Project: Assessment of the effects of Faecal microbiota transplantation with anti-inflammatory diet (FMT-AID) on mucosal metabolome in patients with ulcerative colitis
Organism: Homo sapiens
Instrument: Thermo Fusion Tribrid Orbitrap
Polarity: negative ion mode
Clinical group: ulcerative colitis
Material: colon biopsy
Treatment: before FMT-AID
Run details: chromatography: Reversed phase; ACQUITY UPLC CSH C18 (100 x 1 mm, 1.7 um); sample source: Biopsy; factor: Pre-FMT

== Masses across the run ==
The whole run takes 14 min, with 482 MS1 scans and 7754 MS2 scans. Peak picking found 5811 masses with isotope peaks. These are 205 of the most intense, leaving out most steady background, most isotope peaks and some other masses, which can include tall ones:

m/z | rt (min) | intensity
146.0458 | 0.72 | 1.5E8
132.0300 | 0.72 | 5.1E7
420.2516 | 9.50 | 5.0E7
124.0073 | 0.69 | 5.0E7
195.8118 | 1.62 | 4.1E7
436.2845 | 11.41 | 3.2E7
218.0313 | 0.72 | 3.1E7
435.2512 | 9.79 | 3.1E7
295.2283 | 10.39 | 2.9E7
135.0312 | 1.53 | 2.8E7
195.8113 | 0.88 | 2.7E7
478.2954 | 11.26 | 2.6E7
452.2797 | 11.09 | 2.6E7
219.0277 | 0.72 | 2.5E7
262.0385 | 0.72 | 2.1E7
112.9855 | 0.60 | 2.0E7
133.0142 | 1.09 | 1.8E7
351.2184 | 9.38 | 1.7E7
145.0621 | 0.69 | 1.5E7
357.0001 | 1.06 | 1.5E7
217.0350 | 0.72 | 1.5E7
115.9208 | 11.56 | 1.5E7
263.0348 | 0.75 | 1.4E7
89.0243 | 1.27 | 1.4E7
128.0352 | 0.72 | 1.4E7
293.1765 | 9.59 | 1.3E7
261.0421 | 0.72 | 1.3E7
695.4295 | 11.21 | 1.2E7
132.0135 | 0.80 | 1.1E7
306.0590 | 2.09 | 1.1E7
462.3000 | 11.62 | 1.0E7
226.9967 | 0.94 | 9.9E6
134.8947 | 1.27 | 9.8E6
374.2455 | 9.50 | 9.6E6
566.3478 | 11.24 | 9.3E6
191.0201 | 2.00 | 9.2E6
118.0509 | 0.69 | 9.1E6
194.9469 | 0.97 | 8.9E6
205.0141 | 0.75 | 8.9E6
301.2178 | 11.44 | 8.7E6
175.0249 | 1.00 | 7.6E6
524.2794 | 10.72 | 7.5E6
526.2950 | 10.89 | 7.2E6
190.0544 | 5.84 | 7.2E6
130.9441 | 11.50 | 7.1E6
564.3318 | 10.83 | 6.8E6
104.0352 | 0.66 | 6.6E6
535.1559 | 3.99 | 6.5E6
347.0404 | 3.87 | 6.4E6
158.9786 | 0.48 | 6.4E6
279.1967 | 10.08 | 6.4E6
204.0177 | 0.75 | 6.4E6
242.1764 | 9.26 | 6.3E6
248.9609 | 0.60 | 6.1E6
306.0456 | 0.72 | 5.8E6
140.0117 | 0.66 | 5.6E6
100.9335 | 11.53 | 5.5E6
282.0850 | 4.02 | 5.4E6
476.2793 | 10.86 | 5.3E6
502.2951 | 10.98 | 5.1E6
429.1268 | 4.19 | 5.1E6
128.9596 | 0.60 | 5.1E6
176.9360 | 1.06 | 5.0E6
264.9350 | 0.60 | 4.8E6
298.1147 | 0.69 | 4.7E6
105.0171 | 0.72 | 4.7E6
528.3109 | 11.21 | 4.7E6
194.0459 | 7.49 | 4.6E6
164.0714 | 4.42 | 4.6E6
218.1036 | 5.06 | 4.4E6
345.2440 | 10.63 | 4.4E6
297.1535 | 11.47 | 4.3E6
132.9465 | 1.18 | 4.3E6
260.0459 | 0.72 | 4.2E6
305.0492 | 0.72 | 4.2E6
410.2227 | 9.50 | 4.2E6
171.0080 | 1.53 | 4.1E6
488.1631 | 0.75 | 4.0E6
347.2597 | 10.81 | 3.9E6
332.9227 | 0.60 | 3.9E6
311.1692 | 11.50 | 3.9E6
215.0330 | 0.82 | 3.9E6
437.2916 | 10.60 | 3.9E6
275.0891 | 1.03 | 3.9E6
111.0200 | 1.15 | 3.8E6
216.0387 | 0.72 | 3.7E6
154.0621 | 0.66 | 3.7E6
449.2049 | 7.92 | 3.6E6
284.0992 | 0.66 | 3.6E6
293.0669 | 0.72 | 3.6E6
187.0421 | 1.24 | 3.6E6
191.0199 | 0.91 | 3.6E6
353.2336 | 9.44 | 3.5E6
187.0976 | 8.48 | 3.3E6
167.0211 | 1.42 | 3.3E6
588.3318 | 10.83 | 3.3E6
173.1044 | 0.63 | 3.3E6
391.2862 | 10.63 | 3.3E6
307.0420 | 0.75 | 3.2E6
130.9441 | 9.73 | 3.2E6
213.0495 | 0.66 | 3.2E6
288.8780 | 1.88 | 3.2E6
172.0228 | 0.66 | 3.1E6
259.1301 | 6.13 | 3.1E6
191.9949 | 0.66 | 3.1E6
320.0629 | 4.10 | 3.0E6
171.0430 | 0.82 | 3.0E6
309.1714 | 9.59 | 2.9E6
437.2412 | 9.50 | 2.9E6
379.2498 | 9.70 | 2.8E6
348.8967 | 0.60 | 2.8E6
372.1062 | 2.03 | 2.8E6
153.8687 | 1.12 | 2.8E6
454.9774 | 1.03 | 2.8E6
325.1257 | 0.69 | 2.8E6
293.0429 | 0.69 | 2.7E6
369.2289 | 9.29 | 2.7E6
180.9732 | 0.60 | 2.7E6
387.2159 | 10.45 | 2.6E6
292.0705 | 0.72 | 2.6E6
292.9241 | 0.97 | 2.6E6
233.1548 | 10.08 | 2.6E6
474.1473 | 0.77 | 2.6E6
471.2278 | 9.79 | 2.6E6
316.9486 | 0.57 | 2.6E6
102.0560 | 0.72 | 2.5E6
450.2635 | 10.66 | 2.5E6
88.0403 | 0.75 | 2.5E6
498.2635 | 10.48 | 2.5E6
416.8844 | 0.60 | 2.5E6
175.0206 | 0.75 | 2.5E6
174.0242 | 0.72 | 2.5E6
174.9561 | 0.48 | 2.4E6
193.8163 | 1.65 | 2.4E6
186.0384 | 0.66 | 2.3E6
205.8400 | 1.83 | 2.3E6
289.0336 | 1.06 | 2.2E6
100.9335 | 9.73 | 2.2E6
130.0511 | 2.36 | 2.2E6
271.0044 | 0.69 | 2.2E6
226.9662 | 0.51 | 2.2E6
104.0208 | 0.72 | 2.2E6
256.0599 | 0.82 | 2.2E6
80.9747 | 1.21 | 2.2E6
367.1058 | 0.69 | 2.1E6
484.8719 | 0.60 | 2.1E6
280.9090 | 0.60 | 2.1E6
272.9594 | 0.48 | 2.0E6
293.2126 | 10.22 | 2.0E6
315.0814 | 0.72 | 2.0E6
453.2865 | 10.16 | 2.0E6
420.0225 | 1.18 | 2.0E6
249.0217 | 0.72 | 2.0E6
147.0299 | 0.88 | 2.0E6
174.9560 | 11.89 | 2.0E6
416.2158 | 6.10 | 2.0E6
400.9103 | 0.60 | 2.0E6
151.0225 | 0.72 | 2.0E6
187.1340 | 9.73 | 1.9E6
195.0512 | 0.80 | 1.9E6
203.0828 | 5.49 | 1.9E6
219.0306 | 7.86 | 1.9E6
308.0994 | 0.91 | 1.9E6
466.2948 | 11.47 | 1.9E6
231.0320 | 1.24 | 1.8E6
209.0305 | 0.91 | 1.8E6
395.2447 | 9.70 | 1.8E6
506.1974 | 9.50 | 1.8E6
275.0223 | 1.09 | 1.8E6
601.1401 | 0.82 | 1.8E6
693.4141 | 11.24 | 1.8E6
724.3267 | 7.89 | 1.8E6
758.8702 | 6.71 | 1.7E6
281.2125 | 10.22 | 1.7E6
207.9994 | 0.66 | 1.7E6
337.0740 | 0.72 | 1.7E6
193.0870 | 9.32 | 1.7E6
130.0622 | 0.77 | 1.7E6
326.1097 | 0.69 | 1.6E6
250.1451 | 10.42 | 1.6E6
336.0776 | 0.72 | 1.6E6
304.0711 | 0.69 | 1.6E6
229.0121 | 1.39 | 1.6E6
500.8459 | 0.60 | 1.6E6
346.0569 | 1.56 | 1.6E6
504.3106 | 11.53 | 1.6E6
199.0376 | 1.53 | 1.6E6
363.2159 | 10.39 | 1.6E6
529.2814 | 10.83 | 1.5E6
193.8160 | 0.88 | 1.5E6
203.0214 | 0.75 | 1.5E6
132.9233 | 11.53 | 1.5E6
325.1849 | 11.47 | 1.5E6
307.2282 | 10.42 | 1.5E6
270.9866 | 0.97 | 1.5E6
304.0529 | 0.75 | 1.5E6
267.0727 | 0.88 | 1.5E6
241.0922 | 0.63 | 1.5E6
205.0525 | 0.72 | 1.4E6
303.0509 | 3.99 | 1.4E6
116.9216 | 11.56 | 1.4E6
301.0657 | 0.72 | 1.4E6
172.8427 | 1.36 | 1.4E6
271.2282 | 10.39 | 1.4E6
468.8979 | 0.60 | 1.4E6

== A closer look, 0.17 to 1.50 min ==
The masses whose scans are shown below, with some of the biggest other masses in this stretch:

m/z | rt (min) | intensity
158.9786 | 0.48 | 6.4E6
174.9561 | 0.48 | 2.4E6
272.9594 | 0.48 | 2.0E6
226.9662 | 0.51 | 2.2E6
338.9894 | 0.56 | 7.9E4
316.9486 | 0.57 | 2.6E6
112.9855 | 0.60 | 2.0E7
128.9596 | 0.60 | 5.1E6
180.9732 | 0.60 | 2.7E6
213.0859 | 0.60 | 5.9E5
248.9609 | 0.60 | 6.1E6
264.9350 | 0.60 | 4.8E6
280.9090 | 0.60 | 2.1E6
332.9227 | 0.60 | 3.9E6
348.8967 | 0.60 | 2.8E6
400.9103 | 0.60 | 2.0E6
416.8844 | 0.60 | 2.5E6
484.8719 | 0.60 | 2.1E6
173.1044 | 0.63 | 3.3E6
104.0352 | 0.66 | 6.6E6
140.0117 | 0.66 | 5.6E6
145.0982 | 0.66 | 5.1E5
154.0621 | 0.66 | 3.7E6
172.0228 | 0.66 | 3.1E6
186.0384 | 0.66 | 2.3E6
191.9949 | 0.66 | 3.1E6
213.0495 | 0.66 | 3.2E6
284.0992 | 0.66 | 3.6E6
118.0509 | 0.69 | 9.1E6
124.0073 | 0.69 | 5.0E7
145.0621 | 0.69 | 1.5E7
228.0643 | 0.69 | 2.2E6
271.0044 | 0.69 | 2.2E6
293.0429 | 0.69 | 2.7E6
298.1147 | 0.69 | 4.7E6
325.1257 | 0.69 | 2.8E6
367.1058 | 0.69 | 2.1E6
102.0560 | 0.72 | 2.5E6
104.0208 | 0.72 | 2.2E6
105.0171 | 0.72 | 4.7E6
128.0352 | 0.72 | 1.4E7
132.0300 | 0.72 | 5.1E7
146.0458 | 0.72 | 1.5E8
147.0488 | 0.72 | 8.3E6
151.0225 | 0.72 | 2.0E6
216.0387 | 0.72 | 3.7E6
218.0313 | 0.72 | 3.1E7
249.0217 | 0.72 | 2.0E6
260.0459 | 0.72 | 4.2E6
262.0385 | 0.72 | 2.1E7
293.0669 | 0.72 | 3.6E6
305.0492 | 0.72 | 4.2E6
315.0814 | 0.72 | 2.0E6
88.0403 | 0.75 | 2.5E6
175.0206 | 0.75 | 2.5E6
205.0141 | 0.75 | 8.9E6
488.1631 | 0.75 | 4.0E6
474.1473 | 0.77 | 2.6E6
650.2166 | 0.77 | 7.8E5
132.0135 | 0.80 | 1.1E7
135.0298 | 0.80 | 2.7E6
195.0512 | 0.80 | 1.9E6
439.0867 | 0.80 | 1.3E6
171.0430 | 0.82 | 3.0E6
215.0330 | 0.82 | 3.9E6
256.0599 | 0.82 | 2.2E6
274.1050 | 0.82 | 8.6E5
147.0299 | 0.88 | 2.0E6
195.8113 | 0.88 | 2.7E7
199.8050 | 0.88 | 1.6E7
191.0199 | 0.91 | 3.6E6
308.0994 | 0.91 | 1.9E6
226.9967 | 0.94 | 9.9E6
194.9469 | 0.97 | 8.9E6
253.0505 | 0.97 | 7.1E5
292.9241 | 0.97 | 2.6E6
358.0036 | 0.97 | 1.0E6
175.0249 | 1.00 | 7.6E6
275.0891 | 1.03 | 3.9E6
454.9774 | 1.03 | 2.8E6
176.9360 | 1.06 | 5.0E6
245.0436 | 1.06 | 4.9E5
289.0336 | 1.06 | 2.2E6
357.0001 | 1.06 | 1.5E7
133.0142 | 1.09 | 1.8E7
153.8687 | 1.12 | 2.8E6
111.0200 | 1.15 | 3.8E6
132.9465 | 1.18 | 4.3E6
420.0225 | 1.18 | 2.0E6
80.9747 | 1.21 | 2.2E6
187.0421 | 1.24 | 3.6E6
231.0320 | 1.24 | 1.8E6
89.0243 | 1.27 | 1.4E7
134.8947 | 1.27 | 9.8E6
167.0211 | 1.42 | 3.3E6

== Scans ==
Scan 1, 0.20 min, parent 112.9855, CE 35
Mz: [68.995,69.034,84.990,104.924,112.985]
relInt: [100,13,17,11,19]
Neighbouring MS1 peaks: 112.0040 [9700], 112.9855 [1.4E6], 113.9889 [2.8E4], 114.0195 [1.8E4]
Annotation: Composition C2F3O2-; not identified further. Estimated probability 0.97. Likely class: Carboxylic acids and derivatives.
Fragment ions:
68.995 CF3- (CO2 lost)
84.990 CF3O- (CO lost)
112.985 C2F3O2- precursor

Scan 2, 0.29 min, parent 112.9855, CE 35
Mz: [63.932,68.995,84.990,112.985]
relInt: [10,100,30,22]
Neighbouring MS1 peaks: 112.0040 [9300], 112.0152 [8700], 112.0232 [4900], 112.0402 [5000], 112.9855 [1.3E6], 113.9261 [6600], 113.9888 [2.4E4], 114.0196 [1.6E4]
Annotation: Composition C2F3O2-; not identified further. Estimated probability 0.92. Likely class: Carboxylic acids and derivatives.
Fragment ions:
68.995 CF3- (CO2 lost)
84.990 CF3O- (CO lost)
112.985 C2F3O2- precursor

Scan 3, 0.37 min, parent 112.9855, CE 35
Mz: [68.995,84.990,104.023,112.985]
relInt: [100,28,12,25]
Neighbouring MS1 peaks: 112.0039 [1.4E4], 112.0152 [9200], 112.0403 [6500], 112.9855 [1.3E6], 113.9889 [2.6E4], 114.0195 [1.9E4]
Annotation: Composition C2F3O2-; not identified further. Estimated probability 0.92. Likely class: Carboxylic acids and derivatives.
Fragment ions:
68.995 CF3- (CO2 lost)
84.990 CF3O- (CO lost)
112.985 C2F3O2- precursor

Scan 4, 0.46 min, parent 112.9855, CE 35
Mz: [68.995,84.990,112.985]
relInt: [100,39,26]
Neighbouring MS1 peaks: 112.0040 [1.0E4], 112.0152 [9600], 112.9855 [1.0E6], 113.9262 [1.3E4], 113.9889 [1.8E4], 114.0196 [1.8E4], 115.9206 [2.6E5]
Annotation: Composition C2F3O2-; not identified further. Estimated probability 0.97.
Fragment ions:
68.995 CF3- (CO2 lost)
84.990 CF3O- (CO lost)
112.985 C2F3O2- precursor

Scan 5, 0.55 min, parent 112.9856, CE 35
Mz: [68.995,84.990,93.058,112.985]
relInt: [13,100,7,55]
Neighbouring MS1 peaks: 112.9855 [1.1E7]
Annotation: Composition C2F3O2-; not identified further. Estimated probability 0.95.
Fragment ions:
68.995 CF3- (CO2 lost)
84.990 CF3O- (CO lost)
112.985 C2F3O2- precursor

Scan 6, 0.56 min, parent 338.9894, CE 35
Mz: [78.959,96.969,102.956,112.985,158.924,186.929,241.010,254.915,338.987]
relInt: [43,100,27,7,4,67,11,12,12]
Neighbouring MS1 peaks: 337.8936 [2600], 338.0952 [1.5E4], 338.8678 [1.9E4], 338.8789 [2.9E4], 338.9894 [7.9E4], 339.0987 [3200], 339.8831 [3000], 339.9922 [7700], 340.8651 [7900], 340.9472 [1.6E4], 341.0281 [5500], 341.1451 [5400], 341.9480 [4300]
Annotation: Likely formula C6H14O12P2 ([M-H]-, ion C6H13O12P2-). Estimated probability 0.99. Likely class: Organooxygen compounds.
Possible structures for C6H14O12P2 [M-H]- (probability):
Fructose 2,6-bisphosphate, O=P(O)(O)OCC1OC(CO)(OP(=O)(O)O)C(O)C1O, p=0.25
1,6-di-O-phosphono-fructose, O=C(COP(=O)(O)O)C(O)C(O)C(O)COP(=O)(O)O, p=0.21
Fosfructose, O=P(O)(O)OCC1OC(O)(COP(=O)(O)O)C(O)C1O, p=0.17
O=P(O)(O)OCC1OC(O)C(O)C(OP(=O)(O)O)C1O, p=0.08
O=P(O)(O)OCC1(O)OC(CO)C(O)C1OP(=O)(O)O, p=0.08
none of these, p=0.21
Fragment ions:
78.959 O3P-
96.969 H2O4P-
241.010 C6H10O8P- (H3PO4 lost)
338.987 C6H13O12P2- precursor

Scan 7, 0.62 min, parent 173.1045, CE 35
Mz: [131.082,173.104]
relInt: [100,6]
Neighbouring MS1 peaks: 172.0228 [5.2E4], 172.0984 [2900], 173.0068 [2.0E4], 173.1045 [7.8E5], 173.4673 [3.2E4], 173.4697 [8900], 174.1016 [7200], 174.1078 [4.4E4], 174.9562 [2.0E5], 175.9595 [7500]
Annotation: Arginine, NC(N)=NCCCC(N)C(=O)O; C6H14N4O2, [M-H]-. No standard was run. Estimated probability 0.92. Likely class: Carboxylic acids and derivatives.
Possible structures for C6H14N4O2 [M-H]- (probability):
Arginine, NC(N)=NCCCC(N)C(=O)O, p=0.92
none of these, p=0.08
Fragment ions:
131.082 C5H11N2O2- (CH2N2 lost)
173.104 C6H13N4O2- precursor

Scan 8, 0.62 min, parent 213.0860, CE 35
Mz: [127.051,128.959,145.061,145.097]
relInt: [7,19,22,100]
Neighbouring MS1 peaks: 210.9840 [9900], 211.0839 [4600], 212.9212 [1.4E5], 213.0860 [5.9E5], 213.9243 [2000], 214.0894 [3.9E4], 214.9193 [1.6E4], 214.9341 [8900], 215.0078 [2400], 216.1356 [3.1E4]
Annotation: Likely formula C6H14N2O2 ([M-H+HCOONa]-, ion C7H14N2NaO4-). Another ion of the same compound would help confirm this. Estimated probability 0.82.
Fragment ions:
127.051 C5H7N2O2-
145.061 C5H9N2O3- (C2H5NaO lost)
145.097 C6H13N2O2- (CHNaO2 lost)

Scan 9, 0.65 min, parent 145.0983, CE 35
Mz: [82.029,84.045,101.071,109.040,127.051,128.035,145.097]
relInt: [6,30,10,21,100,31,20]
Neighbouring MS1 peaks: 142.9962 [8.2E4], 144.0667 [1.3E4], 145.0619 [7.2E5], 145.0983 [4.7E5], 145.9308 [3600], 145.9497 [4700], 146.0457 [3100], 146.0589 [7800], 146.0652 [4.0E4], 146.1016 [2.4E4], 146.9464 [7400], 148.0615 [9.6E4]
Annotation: Likely formula C6H14N2O2 ([M-H]-, ion C6H13N2O2-). Much of the strong signal is not assigned to this ion. The spectrum may be mixed.

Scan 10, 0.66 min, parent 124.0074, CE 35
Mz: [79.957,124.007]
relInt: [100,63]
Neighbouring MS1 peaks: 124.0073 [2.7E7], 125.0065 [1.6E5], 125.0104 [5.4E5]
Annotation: Taurine, NCCS(=O)(=O)O; C2H7NO3S, [M-H]-. No standard was run. Estimated probability 0.97. Likely class: Organic sulfonic acids and derivatives.
Possible structures for C2H7NO3S [M-H]- (probability):
Taurine, NCCS(=O)(=O)O, p=0.97
none of these, p=0.03

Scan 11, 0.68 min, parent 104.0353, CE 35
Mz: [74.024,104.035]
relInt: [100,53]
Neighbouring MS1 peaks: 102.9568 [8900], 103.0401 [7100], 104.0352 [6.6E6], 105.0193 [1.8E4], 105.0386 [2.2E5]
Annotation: SERINE, NC(CO)C(=O)O; C3H7NO3, [M-H]-. No standard was run. Estimated probability 0.91. Likely class: Carboxylic acids and derivatives.
Possible structures for C3H7NO3 [M-H]- (probability):
SERINE, NC(CO)C(=O)O, p=0.91
none of these, p=0.09
Fragment ions:
74.024 C2H4NO2- glycinate
104.035 C3H6NO3- precursor

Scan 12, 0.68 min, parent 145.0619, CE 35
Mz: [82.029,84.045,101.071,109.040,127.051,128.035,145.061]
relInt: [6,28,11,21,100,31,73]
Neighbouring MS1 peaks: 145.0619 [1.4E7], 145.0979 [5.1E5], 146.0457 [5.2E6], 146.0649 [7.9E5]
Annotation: [M-H]- of C5H10N2O3, probably Glutamine, NC(=O)CCC(N)C(=O)O. Estimated probability 0.85. Likely class: Carboxylic acids and derivatives.
Possible structures for C5H10N2O3 [M-H]- (probability):
Glutamine, NC(=O)CCC(N)C(=O)O, p=0.85
none of these, p=0.15
Fragment ions:
82.029 C4H4NO- (CH5NO2 lost)
84.045 C4H6NO- (CH3NO2 lost)
101.071 C4H9N2O- (CO2 lost)
109.040 C5H5N2O- (2 H2O lost)
127.051 C5H7N2O2- (H2O lost)
128.035 C5H6NO3- (NH3 lost)
145.061 C5H9N2O3- precursor

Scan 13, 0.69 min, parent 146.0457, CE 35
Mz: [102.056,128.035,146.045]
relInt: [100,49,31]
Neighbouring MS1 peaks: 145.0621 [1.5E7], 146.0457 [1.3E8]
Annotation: glutamic acid, NC(CCC(=O)O)C(=O)O; C5H9NO4, [M-H]-. No standard was run. Estimated probability 0.96. Likely class: Carboxylic acids and derivatives.
Possible structures for C5H9NO4 [M-H]- (probability):
glutamic acid, NC(CCC(=O)O)C(=O)O, p=0.96
none of these, p=0.04
Fragment ions:
102.056 C4H8NO2- (CO2 lost)
128.035 C5H6NO3- (H2O lost)
146.045 C5H8NO4- precursor

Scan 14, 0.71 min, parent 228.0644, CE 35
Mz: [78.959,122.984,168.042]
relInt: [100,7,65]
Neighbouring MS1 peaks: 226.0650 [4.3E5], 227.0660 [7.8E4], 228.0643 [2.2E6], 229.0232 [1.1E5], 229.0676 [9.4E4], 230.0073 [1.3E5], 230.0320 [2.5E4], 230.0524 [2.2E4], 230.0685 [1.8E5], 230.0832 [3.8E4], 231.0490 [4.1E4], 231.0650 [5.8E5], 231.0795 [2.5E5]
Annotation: Composition C6H15NO6P-; not identified further. Estimated probability 1.00.
Fragment ions:
78.959 O3P-
122.984 C2H4O4P-
168.042 C4H11NO4P- (C2H4O2 lost)

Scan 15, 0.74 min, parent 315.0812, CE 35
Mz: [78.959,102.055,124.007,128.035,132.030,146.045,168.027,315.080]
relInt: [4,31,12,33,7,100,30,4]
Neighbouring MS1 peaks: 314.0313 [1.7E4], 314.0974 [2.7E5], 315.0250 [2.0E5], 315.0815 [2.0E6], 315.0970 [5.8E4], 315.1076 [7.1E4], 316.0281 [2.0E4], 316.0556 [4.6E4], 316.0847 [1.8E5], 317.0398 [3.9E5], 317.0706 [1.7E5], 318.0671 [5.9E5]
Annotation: Appears at about the same time as scan 13, and together they fit one molecule, C5H9NO4, as [M-H]- there and [2M+Na-2H]- here. Without that clue: Unassigned.

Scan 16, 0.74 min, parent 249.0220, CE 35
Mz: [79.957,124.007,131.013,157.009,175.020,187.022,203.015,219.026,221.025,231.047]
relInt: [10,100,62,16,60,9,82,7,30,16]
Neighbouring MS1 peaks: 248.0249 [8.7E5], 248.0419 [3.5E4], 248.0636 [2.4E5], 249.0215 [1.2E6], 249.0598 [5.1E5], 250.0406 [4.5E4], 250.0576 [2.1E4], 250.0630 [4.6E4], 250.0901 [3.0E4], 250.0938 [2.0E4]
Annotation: Appears at about the same time as scan 10, and the two masses fit one molecule, C2H7NO3S, as [M-H]- there and [2M-H]- here. So this ion is probably C4H13N2O6S2-.
Fragment ions:
124.007 C2H6NO3S-
157.009 C2H9N2O2S2- (C2H4O4 lost)
203.015 C3H11N2O4S2- (CH2O2 lost)

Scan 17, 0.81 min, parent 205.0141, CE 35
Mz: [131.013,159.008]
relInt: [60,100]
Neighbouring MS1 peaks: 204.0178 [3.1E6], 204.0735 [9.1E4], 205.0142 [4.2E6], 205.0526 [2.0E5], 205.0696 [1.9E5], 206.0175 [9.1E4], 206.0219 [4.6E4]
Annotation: Likely inorganic or metal-containing ion. This scan alone may not settle the call. Estimated probability 0.78.

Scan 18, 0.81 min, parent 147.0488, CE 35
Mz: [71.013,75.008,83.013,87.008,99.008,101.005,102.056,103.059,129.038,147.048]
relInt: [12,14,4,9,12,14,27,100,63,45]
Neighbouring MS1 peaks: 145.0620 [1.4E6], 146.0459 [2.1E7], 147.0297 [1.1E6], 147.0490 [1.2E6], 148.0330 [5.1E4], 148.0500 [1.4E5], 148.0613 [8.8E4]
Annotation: Composition C5H8NO4-; not identified further. The selected precursor is its M+1 isotope peak. The spectrum may be mixed.

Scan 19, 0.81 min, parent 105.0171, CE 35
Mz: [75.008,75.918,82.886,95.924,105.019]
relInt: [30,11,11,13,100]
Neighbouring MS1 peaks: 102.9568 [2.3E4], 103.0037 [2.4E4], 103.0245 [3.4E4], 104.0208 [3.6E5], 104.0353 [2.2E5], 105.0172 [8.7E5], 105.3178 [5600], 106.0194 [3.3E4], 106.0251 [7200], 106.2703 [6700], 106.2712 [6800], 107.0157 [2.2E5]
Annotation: Likely inorganic or metal-containing ion. Estimated probability 0.65.

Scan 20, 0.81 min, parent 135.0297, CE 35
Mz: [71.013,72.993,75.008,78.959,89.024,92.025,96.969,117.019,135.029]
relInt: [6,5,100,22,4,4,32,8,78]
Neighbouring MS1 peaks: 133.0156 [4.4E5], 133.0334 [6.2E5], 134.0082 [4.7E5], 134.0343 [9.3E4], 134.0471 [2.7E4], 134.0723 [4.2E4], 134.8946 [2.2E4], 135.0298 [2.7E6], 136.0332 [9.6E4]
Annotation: Best ion formula, uncertain: C4H7O5-. Estimated probability 0.55.
Fragment ions:
71.013 C3H3O2- (CH2O2 + H2O lost)
72.993 C2HO3- (C2H6O2 lost)
75.008 C2H3O3- (C2H4O2 lost)
89.024 C3H5O3- (CH2O2 lost)
117.019 C4H5O4- (H2O lost)
135.029 C4H7O5- precursor

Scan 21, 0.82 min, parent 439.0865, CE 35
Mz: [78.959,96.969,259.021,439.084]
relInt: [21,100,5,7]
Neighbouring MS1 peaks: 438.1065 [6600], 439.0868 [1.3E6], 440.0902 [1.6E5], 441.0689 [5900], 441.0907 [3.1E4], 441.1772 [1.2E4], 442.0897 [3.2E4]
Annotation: Likely formula C12H25O15P ([M-H]-, ion C12H24O15P-). Estimated probability 0.98.
Possible structures for C12H25O15P [M-H]- (probability):
O=P(O)(O)OC(O)C(O)C(O)C(O)C(O)COC1OC(CO)C(O)C(O)C1O (in silico), p=0.07
O=P(O)(O)OCC(O)C(O)C(O)C(O)C(O)OCC1OC(O)C(O)C(O)C1O (in silico), p=0.03
none of these, p=0.90
Fragment ions:
78.959 O3P-
96.969 H2O4P-
259.021 C6H12O9P-
439.084 C12H24O15P- precursor

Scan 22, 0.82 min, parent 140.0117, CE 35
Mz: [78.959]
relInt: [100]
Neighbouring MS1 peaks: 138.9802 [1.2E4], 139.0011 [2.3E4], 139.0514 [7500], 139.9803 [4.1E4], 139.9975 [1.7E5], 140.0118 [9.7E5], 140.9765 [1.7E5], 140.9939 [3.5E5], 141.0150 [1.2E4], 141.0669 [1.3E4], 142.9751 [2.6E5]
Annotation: Appears at about the same time as scan 11, and together they fit one molecule, C3H7NO3, as [M-H]- there and [M+Cl]- here. Going by this scan only: [M-H]- of C2H8NO4P, probably Ethanolamine phosphate, NCCOP(=O)(O)O. Estimated probability 0.85. Likely class: Organic phosphoric acids and derivatives.
Possible structures for C2H8NO4P [M-H]- (probability):
Ethanolamine phosphate, NCCOP(=O)(O)O, p=0.85
none of these, p=0.15
Fragment ions:
78.959 O3P- metaphosphate

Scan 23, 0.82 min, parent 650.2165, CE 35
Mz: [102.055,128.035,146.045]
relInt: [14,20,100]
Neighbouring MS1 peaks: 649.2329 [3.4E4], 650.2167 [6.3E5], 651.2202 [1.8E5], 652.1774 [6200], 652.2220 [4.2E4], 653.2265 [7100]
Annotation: Candidate ion formulas, none certain: C34H37NO10P- 0.34.

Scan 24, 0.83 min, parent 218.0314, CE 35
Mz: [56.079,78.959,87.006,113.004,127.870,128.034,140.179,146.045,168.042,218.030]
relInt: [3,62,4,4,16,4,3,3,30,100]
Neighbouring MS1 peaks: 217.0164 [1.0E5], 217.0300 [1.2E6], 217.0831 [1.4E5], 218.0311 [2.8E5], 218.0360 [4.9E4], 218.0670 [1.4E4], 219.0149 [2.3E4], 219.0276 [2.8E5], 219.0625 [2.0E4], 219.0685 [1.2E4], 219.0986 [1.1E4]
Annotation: Not annotated.

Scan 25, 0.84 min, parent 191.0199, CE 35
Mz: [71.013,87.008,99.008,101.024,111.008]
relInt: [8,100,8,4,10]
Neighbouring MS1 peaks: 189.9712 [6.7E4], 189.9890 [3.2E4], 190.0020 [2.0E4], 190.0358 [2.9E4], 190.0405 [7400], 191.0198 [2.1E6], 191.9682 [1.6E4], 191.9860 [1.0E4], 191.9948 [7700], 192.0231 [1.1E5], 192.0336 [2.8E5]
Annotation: Likely formula C6H8O7 ([M-H]-, ion C6H7O7-). Estimated probability 0.98.
Possible structures for C6H8O7 [M-H]- (probability):
O=C(O)C(=O)C(=O)C(O)C(O)CO, p=0.38
none of these, p=0.62
Fragment ions:
71.013 C3H3O2-
87.008 C3H3O3-
99.008 C4H3O3- (C2H4O4 lost)
101.024 C4H5O3- (C2H2O4 lost)
111.008 C5H3O3- (CH4O4 lost)

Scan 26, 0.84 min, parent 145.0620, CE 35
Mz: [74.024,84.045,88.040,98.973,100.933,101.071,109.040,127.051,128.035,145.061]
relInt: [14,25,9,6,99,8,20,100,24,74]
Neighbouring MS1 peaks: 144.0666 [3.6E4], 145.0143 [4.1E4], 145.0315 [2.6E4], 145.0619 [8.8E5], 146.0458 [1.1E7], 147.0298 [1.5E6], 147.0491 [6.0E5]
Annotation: [M-H]- of C5H10N2O3, probably Glutamine, NC(=O)CCC(N)C(=O)O. Estimated probability 0.78. Likely class: Carboxylic acids and derivatives.
Possible structures for C5H10N2O3 [M-H]- (probability):
Glutamine, NC(=O)CCC(N)C(=O)O, p=0.78
2-amino-5-hydroxyiminopentanoic acid, NC(CCC=NO)C(=O)O, p=0.04
none of these, p=0.18
Fragment ions:
74.024 C2H4NO2- glycinate
84.045 C4H6NO- (CH3NO2 lost)
88.040 C3H6NO2- (C2H3NO lost)
101.071 C4H9N2O- (CO2 lost)
109.040 C5H5N2O- (2 H2O lost)
127.051 C5H7N2O2- (H2O lost)
128.035 C5H6NO3- (NH3 lost)
145.061 C5H9N2O3- precursor

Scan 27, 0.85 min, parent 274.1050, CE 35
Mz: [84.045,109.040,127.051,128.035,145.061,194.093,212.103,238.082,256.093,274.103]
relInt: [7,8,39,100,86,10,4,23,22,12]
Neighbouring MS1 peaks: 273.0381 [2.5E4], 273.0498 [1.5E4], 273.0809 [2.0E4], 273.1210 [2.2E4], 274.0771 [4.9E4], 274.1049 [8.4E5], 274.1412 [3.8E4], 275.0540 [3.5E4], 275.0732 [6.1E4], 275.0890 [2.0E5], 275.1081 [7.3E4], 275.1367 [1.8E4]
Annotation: Composition C10H16N3O6-; not identified further. Estimated probability 1.00. Likely class: Carboxylic acids and derivatives.
Fragment ions:
84.045 C4H6NO-
109.040 C5H5N2O-
127.051 C5H7N2O2-
128.035 C5H6NO3-
145.061 C5H9N2O3-
194.093 C9H12N3O2- (CH4O4 lost)
212.103 C9H14N3O3- (CH2O3 lost)
238.082 C10H12N3O4- (2 H2O lost)
256.093 C10H14N3O5- (H2O lost)
274.103 C10H16N3O6- precursor

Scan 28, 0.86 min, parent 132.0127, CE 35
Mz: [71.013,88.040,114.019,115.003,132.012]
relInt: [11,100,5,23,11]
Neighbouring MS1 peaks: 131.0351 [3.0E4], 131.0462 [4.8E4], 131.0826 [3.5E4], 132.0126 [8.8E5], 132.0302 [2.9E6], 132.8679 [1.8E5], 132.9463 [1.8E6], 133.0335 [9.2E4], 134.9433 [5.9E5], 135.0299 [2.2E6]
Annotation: Best ion formula, uncertain: C4H6NO2S-. Another ion of the same compound would help confirm this. Estimated probability 0.67. The spectrum may be mixed.
Fragment ions:
71.013 C3H3O2- (CH3NS lost)
88.040 C3H6NO2- (CS lost)
132.012 C4H6NO2S- precursor

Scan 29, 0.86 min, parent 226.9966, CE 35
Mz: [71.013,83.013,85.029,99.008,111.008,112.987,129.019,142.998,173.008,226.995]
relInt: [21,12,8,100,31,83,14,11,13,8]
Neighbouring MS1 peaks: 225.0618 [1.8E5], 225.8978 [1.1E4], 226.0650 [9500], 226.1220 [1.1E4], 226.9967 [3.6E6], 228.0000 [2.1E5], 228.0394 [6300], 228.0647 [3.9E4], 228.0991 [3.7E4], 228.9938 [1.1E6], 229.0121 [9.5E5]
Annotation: Comes out with scan 25, and the two masses fit one molecule, C6H8O7, as [M-H]- there and [M+Cl]- here. That would make the ion C6H8ClO7-.
Possible structures (probability):
O=C1OC(C(O)CO)C2(O)OC12O as [M+Cl]-, p=0.08
5-[(1S)-1,2-dihydroxyethyl]-4-hydroperoxyoxolane-2,3-dione, O=C1OC(C(O)CO)C(OO)C1=O as [M+Cl]-, p=0.07
5-[(1S)-1,2-dihydroxyethyl]-3,3-dihydroxyoxolane-2,4-dione, O=C1OC(C(O)CO)C(=O)C1(O)O as [M+Cl]-, p=0.06
O=C(O)C(O)C(O)C(Cl)C(O)C(=O)O as [M-H]- (in silico), p=0.04
none of these, p=0.75
Fragment ions:
71.013 C3H3O2-
83.013 C4H3O2-
85.029 C4H5O2-
99.008 C4H3O3-
111.008 C5H3O3-
112.987 C4HO4-
129.019 C5H5O4- (CH3ClO3 lost)
142.998 C5H3O5-
173.008 C6H5O6-
226.995 C6H8ClO7- precursor

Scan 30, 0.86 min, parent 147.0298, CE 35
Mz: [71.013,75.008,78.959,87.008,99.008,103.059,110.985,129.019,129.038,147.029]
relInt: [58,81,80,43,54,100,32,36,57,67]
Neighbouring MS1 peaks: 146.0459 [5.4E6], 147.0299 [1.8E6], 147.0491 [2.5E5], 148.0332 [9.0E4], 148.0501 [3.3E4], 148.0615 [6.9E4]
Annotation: Composition C5H7O5-; not identified further. Estimated probability 0.98.
Fragment ions:
71.013 C3H3O2- (C2H4O3 lost)
75.008 C2H3O3- (C3H4O2 lost)
87.008 C3H3O3- (C2H4O2 lost)
99.008 C4H3O3- (CH4O2 lost)
129.019 C5H5O4- (H2O lost)
147.029 C5H7O5- precursor

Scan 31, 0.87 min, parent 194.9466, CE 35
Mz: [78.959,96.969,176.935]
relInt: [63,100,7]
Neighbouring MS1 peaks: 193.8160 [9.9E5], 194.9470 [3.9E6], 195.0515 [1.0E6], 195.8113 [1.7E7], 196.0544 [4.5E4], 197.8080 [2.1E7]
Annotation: Likely inorganic or metal-containing ion. Estimated probability 0.80.

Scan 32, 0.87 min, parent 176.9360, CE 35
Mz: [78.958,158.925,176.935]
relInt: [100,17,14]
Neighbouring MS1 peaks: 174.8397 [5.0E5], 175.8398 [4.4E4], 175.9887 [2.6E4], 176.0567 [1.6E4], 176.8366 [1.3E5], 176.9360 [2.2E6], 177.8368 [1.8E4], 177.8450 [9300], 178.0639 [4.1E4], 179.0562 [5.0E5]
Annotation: Likely inorganic or metal-containing ion. This scan alone may not settle the call. Estimated probability 0.78.

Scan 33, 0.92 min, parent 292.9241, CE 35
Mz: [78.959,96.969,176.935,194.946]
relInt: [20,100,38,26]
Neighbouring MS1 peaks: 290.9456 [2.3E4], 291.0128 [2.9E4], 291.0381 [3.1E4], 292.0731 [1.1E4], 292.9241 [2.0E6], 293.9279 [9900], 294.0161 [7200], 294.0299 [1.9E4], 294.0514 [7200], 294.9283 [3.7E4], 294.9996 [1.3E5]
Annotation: Likely inorganic or metal-containing ion. Estimated probability 0.80.

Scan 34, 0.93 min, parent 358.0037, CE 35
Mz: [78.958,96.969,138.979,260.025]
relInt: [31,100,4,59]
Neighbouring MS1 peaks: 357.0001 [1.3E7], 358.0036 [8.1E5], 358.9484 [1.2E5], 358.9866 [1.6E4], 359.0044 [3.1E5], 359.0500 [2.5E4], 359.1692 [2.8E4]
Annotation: Composition C6H15O13P2-; not identified further. The selected precursor is its M+1 isotope peak. Estimated probability 0.97.

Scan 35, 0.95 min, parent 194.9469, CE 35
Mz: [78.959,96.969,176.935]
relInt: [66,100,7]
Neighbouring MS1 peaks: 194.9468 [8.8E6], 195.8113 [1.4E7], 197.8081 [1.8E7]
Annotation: Likely inorganic or metal-containing ion. Estimated probability 0.80.

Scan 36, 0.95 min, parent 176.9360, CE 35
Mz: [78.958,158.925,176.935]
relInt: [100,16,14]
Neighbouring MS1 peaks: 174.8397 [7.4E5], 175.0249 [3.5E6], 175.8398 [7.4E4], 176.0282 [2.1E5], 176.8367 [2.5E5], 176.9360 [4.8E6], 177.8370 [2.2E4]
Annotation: Likely inorganic or metal-containing ion. This scan alone may not settle the call. Estimated probability 0.78.

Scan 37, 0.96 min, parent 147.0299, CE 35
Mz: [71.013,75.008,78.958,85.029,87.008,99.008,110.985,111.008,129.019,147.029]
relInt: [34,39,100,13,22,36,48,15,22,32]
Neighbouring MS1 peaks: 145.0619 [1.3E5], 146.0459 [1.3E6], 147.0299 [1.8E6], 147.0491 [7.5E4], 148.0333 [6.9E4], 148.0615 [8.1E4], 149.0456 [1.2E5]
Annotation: Composition C5H7O5-; not identified further. Estimated probability 0.99.
Fragment ions:
71.013 C3H3O2- (C2H4O3 lost)
75.008 C2H3O3- (C3H4O2 lost)
85.029 C4H5O2- (CH2O3 lost)
87.008 C3H3O3- (C2H4O2 lost)
99.008 C4H3O3- (CH4O2 lost)
111.008 C5H3O3- (2 H2O lost)
129.019 C5H5O4- (H2O lost)
147.029 C5H7O5- precursor

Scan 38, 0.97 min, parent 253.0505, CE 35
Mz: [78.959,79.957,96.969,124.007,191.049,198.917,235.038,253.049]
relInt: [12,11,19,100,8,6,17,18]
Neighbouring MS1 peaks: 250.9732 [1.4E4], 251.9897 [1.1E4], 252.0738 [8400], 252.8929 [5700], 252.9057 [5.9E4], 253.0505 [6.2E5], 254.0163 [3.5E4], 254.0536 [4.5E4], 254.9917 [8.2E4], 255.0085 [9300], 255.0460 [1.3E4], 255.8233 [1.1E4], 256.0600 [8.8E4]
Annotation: [M-H]- of C7H14N2O6S, probably Glutaurine, NC(CCC(=O)NCCS(=O)(=O)O)C(=O)O. Estimated probability 0.80. Likely class: Carboxylic acids and derivatives.
Possible structures for C7H14N2O6S [M-H]- (probability):
Glutaurine, NC(CCC(=O)NCCS(=O)(=O)O)C(=O)O, p=0.80
none of these, p=0.20
Fragment ions:
124.007 C2H6NO3S- taurine
191.049 C6H11N2O3S- (CH2O3 lost)
235.038 C7H11N2O5S- (H2O lost)
253.049 C7H13N2O6S- precursor

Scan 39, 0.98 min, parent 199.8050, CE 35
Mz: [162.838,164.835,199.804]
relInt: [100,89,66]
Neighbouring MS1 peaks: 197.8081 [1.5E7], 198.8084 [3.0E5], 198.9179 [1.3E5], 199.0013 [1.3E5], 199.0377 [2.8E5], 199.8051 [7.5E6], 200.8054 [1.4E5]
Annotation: Likely inorganic or metal-containing ion. This scan alone may not settle the call. Estimated probability 0.78.

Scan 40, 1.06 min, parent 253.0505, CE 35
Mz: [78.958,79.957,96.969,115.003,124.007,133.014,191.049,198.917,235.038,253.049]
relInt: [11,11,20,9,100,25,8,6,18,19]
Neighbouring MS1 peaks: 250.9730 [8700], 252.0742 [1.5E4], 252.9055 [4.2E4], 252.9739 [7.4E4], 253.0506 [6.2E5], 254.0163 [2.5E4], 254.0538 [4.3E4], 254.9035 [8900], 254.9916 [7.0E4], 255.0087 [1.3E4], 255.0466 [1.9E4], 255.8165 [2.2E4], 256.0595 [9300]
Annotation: [M-H]- of C7H14N2O6S, probably Glutaurine, NC(CCC(=O)NCCS(=O)(=O)O)C(=O)O. Estimated probability 0.79. Likely class: Carboxylic acids and derivatives.
Possible structures for C7H14N2O6S [M-H]- (probability):
Glutaurine, NC(CCC(=O)NCCS(=O)(=O)O)C(=O)O, p=0.79
none of these, p=0.21
Fragment ions:
115.003 C4H3O4-
124.007 C2H6NO3S- taurine
133.014 C4H5O5-
191.049 C6H11N2O3S- (CH2O3 lost)
235.038 C7H11N2O5S- (H2O lost)
253.049 C7H13N2O6S- precursor

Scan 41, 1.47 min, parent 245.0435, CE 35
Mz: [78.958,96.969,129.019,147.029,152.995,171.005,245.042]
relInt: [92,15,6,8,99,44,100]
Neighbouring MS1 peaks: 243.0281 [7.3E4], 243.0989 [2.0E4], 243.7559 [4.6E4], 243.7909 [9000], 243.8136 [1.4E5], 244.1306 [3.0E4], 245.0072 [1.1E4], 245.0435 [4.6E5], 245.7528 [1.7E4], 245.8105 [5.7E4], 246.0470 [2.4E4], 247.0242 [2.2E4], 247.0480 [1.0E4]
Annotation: Composition C6H14O8P-; not identified further. Estimated probability 1.00.
Fragment ions:
78.958 O3P-
96.969 H2O4P-
129.019 C5H5O4-
147.029 C5H7O5-
152.995 C3H6O5P- (C3H8O3 lost)
171.005 C3H8O6P- (C3H6O2 lost)
245.042 C6H14O8P- precursor

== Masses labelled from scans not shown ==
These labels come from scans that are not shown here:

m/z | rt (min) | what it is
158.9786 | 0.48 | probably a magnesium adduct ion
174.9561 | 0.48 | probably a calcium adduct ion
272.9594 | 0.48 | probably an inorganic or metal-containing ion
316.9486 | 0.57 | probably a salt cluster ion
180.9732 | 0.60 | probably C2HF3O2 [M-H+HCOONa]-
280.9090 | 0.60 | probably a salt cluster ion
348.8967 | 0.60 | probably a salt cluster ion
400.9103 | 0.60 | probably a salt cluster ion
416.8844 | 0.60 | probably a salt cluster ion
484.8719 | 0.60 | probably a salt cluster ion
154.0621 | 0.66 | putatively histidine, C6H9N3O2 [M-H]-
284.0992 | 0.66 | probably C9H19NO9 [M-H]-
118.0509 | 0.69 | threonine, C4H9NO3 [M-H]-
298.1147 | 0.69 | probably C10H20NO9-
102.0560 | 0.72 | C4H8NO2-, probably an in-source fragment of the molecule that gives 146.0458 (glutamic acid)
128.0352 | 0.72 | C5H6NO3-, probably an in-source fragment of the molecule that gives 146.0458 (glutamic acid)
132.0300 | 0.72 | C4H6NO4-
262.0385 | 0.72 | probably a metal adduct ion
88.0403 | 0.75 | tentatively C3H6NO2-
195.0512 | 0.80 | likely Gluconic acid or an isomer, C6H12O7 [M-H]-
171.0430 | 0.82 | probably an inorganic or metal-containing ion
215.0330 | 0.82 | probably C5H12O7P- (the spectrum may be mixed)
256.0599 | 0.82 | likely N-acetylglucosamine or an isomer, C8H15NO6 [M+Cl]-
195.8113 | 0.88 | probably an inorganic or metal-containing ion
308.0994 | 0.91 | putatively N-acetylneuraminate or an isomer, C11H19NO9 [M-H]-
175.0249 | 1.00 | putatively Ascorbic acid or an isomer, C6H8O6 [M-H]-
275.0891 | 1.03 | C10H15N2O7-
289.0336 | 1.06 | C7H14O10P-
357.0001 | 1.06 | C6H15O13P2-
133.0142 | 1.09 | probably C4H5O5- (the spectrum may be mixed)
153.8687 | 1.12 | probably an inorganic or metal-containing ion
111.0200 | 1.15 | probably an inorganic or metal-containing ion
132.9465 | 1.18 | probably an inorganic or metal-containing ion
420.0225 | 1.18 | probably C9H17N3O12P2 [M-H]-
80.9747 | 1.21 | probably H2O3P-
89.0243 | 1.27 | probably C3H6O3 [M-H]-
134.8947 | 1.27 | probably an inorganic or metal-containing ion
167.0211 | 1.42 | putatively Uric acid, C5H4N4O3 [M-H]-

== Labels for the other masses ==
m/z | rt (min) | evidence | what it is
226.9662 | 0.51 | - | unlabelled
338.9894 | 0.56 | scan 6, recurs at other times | probably C6H14O12P2 [M-H]- (perhaps background, or a peak's tail)
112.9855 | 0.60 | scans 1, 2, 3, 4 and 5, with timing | probably [M-H]- of the molecule that gives 180.9732 (C2HF3O2)
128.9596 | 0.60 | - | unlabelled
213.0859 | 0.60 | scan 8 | probably C6H14N2O2 [M-H+HCOONa]-
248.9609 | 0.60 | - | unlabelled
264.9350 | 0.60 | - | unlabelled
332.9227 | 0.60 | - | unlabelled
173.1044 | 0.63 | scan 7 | Arginine, C6H14N4O2 [M-H]-
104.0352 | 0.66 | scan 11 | SERINE, C3H7NO3 [M-H]-
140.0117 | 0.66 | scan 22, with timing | likely Ethanolamine phosphate, C2H8NO4P [M-H]-, though it may just be [M+Cl]- of the molecule that gives 104.0352 (SERINE)
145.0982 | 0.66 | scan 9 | probably C6H14N2O2 [M-H]- (the spectrum may be mixed)
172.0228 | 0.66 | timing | probably [M-H+HCOONa]- of the molecule that gives 104.0352 (SERINE)
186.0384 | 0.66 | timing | probably [M-H+CH3COONa]- of the molecule that gives 104.0352 (SERINE)
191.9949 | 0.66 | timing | probably [M-H+HCOONa]- of the molecule that gives 124.0073 (Taurine)
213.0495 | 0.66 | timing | probably [M-H+HCOONa]- of the molecule that gives 145.0621 (likely Glutamine)
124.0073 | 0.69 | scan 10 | Taurine, C2H7NO3S [M-H]-
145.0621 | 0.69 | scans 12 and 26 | likely Glutamine, C5H10N2O3 [M-H]-
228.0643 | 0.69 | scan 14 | C6H15NO6P-
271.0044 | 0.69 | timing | probably [2M+Na-2H]- of the molecule that gives 124.0073 (Taurine)
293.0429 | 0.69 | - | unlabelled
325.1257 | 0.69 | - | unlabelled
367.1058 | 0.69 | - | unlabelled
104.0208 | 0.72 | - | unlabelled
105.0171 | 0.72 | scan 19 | probably an inorganic or metal-containing ion
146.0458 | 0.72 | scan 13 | glutamic acid, C5H9NO4 [M-H]-
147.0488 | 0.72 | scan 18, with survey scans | probably an isotope peak of 146.0458
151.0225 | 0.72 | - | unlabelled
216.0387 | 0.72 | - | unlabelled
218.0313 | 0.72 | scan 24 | unlabelled
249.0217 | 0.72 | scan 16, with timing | probably [2M-H]- of the molecule that gives 124.0073 (Taurine)
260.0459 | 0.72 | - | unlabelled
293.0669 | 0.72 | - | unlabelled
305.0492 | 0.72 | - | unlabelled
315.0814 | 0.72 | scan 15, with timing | probably [2M+Na-2H]- of the molecule that gives 146.0458 (glutamic acid)
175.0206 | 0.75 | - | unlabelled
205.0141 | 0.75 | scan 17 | probably an inorganic or metal-containing ion
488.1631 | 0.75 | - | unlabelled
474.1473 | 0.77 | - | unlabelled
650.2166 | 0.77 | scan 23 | unlabelled
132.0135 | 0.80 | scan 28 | tentatively C4H6NO2S- (the spectrum may be mixed)
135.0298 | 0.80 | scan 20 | tentatively C4H7O5-
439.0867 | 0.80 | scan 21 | probably C12H25O15P [M-H]-
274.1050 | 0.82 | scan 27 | C10H16N3O6-
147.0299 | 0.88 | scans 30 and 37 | C5H7O5-
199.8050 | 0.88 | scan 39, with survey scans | probably an isotope peak of 197.8080
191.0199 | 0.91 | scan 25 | probably C6H8O7 [M-H]-
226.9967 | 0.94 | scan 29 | probably C6H9ClO7 [M-H]-
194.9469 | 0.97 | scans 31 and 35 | probably an inorganic or metal-containing ion
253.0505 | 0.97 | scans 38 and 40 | likely Glutaurine, C7H14N2O6S [M-H]-
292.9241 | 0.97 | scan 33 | probably an inorganic or metal-containing ion
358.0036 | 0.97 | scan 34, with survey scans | probably an isotope peak of 357.0001
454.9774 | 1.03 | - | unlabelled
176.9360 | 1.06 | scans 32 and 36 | probably an inorganic or metal-containing ion
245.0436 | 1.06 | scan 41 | C6H14O8P-
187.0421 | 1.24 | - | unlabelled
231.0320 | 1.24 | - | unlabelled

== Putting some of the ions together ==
- At 0.60 min, 2 masses probably come from one molecule, C2HF3O2: 180.9732 [M-H+HCOONa]- and 112.9855 [M-H]-.
- At 0.66 min, 3 masses probably come from one molecule, SERINE (C3H7NO3): 104.0352 [M-H]-, 172.0228 [M-H+HCOONa]- and 186.0384 [M-H+CH3COONa]-.
- At 0.69 min, 4 masses probably come from one molecule, Taurine (C2H7NO3S): 124.0073 [M-H]-, 191.9949 [M-H+HCOONa]-, 249.0217 [2M-H]- and 271.0044 [2M+Na-2H]-.
- At 0.69 min, 2 masses probably come from one molecule, likely Glutamine (C5H10N2O3): 145.0621 [M-H]- and 213.0495 [M-H+HCOONa]-.
- At 0.72 min, 4 masses probably come from one molecule, glutamic acid (C5H9NO4): 146.0458 [M-H]-, 315.0814 [2M+Na-2H]-, 102.0560 fragment and 128.0352 fragment.